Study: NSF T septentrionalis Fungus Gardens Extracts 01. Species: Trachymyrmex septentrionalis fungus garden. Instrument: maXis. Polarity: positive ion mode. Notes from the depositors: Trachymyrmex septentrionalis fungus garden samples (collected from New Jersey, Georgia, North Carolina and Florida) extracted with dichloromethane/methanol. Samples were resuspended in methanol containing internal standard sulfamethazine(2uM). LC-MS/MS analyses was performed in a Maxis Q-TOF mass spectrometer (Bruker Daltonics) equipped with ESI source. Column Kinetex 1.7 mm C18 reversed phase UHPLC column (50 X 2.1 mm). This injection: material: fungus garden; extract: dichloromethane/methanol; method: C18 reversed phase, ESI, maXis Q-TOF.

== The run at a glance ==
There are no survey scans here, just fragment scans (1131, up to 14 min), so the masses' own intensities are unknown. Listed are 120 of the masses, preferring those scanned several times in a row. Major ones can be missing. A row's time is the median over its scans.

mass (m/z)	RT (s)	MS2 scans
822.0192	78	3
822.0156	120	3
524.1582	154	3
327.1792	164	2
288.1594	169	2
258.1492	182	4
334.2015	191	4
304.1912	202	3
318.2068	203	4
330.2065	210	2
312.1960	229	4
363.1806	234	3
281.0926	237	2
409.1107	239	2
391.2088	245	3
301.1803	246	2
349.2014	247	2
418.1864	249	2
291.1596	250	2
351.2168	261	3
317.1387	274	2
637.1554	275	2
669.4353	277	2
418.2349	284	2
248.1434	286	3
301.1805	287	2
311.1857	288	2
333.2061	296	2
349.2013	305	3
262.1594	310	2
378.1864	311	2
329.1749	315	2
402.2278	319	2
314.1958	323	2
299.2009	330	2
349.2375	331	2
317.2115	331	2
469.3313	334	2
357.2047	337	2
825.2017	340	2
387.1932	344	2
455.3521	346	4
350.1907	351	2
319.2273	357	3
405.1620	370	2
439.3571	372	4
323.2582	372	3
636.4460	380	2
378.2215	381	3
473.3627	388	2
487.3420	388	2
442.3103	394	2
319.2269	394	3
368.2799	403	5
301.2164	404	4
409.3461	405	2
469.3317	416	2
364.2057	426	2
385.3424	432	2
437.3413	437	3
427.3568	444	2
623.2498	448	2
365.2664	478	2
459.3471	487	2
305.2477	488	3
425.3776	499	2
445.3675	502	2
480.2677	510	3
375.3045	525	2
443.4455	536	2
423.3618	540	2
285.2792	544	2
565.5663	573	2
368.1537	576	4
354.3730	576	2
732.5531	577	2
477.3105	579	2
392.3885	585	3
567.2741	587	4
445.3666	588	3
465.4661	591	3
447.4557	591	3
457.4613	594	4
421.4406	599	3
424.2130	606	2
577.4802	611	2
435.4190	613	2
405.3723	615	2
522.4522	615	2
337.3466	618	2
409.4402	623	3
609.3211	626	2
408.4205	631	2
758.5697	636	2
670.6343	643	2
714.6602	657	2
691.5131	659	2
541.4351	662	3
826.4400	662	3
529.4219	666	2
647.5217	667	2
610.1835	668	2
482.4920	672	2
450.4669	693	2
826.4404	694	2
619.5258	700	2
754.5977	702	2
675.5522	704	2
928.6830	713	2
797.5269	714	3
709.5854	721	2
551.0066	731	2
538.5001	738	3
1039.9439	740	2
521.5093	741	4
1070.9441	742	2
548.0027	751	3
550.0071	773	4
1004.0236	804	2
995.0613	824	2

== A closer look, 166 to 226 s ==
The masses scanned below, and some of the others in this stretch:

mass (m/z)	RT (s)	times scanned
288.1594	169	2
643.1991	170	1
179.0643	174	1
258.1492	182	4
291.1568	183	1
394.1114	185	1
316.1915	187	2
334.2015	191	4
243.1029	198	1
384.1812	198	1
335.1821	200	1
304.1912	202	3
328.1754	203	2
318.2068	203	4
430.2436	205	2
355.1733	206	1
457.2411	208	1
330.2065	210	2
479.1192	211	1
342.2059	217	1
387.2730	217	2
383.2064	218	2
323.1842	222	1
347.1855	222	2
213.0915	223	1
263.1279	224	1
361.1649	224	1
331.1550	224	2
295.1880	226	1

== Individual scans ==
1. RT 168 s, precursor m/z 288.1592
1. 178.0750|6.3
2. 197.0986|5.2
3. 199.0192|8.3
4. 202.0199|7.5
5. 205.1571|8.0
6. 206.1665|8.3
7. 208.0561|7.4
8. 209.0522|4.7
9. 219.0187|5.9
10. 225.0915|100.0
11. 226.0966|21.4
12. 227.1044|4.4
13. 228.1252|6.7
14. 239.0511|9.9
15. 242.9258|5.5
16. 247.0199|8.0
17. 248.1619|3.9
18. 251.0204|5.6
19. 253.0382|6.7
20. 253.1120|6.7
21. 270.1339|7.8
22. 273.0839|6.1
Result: Tentative composition C17H22NO3+. Confidence 0.77.
Peak assignments: 225.0915: C15H13O2+

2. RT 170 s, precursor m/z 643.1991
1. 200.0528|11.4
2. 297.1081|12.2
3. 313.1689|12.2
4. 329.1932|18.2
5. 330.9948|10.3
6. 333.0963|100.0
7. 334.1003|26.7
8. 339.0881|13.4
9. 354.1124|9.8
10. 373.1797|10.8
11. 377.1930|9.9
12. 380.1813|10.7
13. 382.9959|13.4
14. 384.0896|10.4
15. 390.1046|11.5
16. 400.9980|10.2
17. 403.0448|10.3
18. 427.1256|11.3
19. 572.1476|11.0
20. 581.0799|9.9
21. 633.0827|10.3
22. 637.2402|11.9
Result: Composition C30H36NaO14+; not identified further. Confidence 0.93.
Peak assignments: 297.1081: C16H18NaO4+; 333.0963: C17H17O7+; 339.0881: C10H20NaO11+; 373.1797: C25H25O3+; 377.1930: C19H30NaO6+; 384.0896: C13H20O13+•; 400.9980: C14H9O14+; 572.1476: C26H29NaO13+•

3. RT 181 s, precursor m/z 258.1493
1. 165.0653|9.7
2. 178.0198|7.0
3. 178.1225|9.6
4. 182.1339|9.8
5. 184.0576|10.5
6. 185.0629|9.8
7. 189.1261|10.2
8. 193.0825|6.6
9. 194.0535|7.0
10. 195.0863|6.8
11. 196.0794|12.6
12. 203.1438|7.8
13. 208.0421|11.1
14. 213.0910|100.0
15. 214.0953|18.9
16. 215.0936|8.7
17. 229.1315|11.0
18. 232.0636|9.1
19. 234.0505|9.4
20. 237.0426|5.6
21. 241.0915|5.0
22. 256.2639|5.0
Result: Composition C16H20NO2+; not identified further. This scan alone may not settle the call. Confidence 0.92.
Peak assignments: 178.1225: C11H16NO+; 203.1438: C14H19O+; 213.0910: C14H13O2+

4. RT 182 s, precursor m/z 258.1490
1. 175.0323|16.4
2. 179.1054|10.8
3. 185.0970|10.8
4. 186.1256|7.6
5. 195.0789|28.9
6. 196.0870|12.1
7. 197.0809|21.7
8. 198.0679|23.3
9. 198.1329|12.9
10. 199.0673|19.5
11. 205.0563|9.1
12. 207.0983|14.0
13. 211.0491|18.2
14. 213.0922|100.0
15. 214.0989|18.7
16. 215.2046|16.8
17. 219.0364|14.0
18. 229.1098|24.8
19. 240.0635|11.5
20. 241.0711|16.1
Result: Composition C16H20NO2+; not identified further. This scan alone may not settle the call.

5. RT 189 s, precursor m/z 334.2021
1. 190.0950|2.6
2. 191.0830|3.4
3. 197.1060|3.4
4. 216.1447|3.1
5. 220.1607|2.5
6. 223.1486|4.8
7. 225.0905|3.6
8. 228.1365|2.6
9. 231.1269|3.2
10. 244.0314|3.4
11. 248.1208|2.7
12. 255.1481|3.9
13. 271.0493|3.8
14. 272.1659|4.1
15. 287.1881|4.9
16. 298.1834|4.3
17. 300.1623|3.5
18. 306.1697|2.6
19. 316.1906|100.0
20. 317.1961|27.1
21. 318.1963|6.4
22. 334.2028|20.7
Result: Likely formula C19H27NO4 ([M+H]+, ion C19H28NO4+). This scan alone may not settle the call. Confidence 0.77.
Peak assignments: 223.1486: C17H19+; 316.1906: C19H26NO3+; 334.2028: C19H28NO4+ precursor
Candidates for C19H27NO4 [M+H]+, with the chance of each: Drotebanol, COc1ccc2c(c1OC)C13CCN(C)C(C2)C1(O)CCC(O)C3 37%; none of these 63%

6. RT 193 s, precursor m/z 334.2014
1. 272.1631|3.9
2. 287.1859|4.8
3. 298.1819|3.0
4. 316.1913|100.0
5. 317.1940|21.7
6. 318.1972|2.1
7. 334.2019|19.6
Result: [M+H]+ of C19H27NO4; best candidate, uncertain: Drotebanol, COc1ccc2c(c1OC)C13CCN(C)C(C2)C1(O)CCC(O)C3. Confidence 0.51.
Peak assignments: 316.1913: C19H26NO3+
Candidates for C19H27NO4 [M+H]+, with the chance of each: Drotebanol, COc1ccc2c(c1OC)C13CCN(C)C(C2)C1(O)CCC(O)C3 51%; COc1cc2c(cc1OC)C1CC(=O)C(CC(C)(C)O)CN1CC2 4%; none of these 45%

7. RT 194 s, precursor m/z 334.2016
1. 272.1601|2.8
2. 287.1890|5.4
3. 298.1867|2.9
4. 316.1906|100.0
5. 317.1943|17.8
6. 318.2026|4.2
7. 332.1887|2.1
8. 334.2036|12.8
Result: Likely formula C19H27NO4 ([M+H]+, ion C19H28NO4+). This scan alone may not settle the call. Confidence 0.77.
Peak assignments: 316.1906: C19H26NO3+; 334.2036: C19H28NO4+ precursor
Candidates for C19H27NO4 [M+H]+, with the chance of each: Drotebanol, COc1ccc2c(c1OC)C13CCN(C)C(C2)C1(O)CCC(O)C3 37%; none of these 63%

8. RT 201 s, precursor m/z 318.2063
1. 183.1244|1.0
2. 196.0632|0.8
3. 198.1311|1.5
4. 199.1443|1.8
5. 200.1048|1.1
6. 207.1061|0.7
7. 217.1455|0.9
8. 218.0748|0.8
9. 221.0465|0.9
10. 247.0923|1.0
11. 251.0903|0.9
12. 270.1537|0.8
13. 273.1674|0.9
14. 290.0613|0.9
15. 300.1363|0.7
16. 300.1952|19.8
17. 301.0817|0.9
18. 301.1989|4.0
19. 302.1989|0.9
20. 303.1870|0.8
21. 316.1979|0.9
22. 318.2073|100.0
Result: Composition C19H28NO3+; not identified further. Confidence 0.98.
Peak assignments: 300.1952: C19H26NO2+; 318.2073: C19H28NO3+ precursor

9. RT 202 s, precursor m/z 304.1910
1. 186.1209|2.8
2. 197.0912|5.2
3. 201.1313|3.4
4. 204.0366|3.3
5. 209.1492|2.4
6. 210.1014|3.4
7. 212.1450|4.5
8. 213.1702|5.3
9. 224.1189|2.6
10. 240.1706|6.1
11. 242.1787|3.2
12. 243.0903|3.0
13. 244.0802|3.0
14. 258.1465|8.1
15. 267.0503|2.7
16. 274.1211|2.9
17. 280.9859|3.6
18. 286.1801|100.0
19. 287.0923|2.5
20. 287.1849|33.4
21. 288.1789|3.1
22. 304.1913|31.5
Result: Tentative composition C18H26NO3+. This scan alone may not settle the call. Confidence 0.80.
Peak assignments: 286.1801: C18H24NO2+; 304.1913: C18H26NO3+ precursor

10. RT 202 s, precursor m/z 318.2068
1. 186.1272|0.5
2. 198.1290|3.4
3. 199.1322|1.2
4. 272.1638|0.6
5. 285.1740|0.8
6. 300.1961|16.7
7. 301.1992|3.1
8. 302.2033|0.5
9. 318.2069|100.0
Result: Composition C19H28NO3+; not identified further. This scan alone may not settle the call. Confidence 0.96.
Peak assignments: 300.1961: C19H26NO2+; 318.2069: C19H28NO3+ precursor

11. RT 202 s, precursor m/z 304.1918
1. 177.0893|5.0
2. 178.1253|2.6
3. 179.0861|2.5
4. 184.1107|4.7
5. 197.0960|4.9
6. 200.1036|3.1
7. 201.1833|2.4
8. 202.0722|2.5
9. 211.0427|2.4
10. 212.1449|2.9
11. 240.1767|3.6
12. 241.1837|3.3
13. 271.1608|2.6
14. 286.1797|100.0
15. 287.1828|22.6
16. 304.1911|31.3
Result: Tentative composition C18H26NO3+. This scan alone may not settle the call. Confidence 0.78.
Peak assignments: 286.1797: C18H24NO2+; 304.1911: C18H26NO3+ precursor

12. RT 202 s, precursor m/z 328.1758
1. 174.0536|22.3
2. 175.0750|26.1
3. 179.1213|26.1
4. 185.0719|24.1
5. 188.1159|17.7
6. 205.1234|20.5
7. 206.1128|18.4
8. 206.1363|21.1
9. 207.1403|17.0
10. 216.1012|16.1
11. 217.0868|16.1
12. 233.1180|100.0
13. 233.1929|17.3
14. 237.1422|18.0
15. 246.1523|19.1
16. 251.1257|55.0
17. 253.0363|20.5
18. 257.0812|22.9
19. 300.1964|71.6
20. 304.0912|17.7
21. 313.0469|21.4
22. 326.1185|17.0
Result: Tentative composition C16H26NO6+. This scan alone may not settle the call. Some main peaks are unassigned, so the spectrum may be mixed.

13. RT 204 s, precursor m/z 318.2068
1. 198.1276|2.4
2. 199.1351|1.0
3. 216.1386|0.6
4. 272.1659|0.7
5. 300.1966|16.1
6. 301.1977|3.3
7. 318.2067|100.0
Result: Composition C19H28NO3+; not identified further. This scan alone may not settle the call. Confidence 0.95.
Peak assignments: 198.1276: C14H16N+; 300.1966: C19H26NO2+; 318.2067: C19H28NO3+ precursor

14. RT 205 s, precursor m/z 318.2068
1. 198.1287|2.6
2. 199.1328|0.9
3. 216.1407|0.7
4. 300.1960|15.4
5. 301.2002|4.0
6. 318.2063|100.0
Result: Composition C19H28NO3+; not identified further. This scan alone may not settle the call. Confidence 0.96.
Peak assignments: 300.1960: C19H26NO2+; 318.2063: C19H28NO3+ precursor

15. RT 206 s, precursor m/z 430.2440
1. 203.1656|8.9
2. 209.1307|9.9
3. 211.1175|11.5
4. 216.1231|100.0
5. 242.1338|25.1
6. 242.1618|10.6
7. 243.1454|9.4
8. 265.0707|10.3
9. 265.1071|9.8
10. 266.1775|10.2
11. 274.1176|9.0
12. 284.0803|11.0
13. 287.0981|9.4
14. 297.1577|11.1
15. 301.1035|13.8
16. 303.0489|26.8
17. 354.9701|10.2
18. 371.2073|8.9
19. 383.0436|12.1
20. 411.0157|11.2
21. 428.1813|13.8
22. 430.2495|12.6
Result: Tentative composition C21H36NO8+. This scan alone may not settle the call.

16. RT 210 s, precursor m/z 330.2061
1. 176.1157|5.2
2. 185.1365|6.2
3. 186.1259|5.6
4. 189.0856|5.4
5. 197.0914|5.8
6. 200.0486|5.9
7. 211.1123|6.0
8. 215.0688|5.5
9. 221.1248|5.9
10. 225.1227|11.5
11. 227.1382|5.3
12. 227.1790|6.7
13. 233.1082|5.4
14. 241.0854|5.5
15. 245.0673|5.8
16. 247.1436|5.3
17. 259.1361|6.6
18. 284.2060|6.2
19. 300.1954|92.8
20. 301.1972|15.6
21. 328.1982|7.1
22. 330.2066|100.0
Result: Likely formula C20H27NO3 ([M+H]+, ion C20H28NO3+). Confidence 0.74.
Peak assignments: 211.1123: C15H15O+; 227.1790: C17H23+; 300.1954: C19H26NO2+; 330.2066: C20H28NO3+ precursor

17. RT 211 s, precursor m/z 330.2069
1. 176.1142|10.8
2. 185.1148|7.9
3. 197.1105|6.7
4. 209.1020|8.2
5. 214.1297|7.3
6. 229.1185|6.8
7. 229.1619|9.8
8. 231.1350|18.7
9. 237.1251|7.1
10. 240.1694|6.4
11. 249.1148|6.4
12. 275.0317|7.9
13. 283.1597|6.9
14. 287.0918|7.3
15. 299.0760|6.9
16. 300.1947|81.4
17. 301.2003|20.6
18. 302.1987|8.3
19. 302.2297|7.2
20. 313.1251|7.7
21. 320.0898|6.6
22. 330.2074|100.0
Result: Composition C20H28NO3+; not identified further. This scan alone may not settle the call. Confidence 0.94.
Peak assignments: 300.1947: C19H26NO2+; 330.2074: C20H28NO3+ precursor

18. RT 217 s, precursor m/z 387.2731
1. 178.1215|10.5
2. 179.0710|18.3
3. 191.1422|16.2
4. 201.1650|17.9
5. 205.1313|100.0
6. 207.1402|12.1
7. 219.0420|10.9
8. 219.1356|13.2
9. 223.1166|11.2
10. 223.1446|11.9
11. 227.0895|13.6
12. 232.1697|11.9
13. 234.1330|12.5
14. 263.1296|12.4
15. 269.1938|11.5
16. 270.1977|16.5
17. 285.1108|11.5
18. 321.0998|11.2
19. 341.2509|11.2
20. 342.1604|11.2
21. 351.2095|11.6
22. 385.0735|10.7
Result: Composition C20H36N4NaO2+; not identified further. This scan alone may not settle the call. Confidence 0.96.
Peak assignments: 191.1422: C13H19O+; 205.1313: C10H18N2NaO+; 219.1356: C12H20NaO2+; 223.1166: C8H16N4NaO2+; 232.1697: C15H22NO+; 269.1938: C11H26N4NaO2+

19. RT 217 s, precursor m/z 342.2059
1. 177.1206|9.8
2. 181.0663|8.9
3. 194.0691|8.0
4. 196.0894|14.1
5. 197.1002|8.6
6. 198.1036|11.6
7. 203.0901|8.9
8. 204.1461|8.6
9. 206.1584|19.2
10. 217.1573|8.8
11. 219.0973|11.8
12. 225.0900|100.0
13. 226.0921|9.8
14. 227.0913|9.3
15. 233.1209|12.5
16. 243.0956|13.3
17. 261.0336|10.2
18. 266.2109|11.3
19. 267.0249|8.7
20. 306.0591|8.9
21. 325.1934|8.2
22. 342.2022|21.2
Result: Composition C21H28NO3+; not identified further. Confidence 0.91.
Peak assignments: 198.1036: C14H14O+•; 225.0900: C15H13O2+; 342.2022: C21H28NO3+ precursor

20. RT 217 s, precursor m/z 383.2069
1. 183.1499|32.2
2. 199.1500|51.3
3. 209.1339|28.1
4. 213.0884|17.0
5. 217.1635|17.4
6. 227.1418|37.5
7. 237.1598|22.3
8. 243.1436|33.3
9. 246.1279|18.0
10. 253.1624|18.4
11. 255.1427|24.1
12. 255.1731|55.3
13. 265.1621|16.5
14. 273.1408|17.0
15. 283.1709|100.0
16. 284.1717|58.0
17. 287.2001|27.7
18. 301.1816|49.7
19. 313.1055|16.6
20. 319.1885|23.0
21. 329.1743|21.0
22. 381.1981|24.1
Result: Tentative composition C20H31O7+. This scan alone may not settle the call.

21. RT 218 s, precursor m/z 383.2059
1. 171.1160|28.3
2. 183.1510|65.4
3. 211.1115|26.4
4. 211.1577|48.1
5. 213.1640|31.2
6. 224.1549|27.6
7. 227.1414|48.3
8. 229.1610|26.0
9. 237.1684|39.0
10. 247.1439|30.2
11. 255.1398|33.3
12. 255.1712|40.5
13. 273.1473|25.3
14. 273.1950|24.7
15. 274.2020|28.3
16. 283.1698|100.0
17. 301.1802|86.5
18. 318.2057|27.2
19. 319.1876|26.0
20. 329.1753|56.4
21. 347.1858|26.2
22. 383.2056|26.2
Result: Tentative composition C20H31O7+.

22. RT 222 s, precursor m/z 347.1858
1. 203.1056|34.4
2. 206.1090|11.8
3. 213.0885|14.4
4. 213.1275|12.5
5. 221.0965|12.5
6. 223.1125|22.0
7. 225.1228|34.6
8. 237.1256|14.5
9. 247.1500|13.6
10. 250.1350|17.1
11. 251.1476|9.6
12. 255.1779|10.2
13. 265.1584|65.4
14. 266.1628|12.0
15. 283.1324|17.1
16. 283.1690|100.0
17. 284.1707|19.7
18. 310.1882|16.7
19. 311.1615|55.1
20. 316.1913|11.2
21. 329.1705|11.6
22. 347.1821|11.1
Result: Likely formula C20H26O5 ([M+H]+, ion C20H27O5+).

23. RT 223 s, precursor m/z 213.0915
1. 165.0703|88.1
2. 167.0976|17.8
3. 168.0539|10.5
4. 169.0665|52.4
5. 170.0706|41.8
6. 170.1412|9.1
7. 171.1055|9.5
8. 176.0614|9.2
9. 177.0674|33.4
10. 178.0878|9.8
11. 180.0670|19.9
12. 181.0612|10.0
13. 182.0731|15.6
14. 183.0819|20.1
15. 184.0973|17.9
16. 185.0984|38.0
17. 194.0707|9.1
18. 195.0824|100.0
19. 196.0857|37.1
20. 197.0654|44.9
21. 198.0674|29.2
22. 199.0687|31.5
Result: Neutral losses: CH2O to 183.0819. Formula: undetermined. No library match.

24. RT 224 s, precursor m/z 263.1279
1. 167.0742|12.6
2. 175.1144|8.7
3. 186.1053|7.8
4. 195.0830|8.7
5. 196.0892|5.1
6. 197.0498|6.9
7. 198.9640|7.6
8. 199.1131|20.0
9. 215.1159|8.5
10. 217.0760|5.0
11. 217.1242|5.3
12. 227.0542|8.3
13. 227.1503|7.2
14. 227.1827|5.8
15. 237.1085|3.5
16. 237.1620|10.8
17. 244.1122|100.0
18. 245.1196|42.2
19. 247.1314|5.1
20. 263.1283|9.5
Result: Tentative composition C15H19O4+. The call may need more than this one scan. Some main peaks are unassigned, so the spectrum may be mixed.

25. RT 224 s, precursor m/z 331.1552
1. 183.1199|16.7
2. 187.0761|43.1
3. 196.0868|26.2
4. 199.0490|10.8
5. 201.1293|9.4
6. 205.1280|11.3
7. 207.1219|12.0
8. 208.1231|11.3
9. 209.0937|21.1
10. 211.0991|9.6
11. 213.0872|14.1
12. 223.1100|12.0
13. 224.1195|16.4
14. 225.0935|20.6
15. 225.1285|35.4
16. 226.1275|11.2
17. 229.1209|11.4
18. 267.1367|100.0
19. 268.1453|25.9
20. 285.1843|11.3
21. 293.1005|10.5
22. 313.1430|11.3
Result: Tentative composition C19H23O5+. This scan alone may not settle the call.

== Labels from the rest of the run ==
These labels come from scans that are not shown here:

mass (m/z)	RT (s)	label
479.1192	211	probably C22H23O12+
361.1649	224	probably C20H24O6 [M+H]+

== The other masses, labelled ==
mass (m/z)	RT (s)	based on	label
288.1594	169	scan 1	tentatively C17H22NO3+
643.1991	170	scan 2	C30H36NaO14+
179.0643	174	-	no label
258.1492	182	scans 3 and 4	probably C16H20NO2+
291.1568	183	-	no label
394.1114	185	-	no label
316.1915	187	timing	probably [M+H-H2O]+ of the molecule that gives 334.2015 (tentatively Drotebanol)
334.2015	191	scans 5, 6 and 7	tentatively Drotebanol, C19H27NO4 [M+H]+
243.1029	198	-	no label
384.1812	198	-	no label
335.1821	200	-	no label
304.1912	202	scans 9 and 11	tentatively C18H26NO3+
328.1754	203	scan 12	tentatively C16H26NO6+ (the spectrum may be mixed)
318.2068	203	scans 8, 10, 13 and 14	C19H28NO3+
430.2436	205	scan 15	tentatively C21H36NO8+
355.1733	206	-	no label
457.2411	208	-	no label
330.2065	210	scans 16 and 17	probably C20H27NO3 [M+H]+
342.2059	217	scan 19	C21H28NO3+
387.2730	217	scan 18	probably C20H36N4NaO2+
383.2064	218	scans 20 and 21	tentatively C20H31O7+
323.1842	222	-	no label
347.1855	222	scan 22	probably C20H26O5 [M+H]+
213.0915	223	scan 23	no label
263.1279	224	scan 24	tentatively C15H19O4+ (the spectrum may be mixed)
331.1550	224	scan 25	tentatively C19H23O5+
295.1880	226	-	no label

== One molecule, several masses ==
- At 191 s, 2 masses probably come from one molecule, tentatively Drotebanol (C19H27NO4): 334.2015 [M+H]+ and 316.1915 [M+H-H2O]+.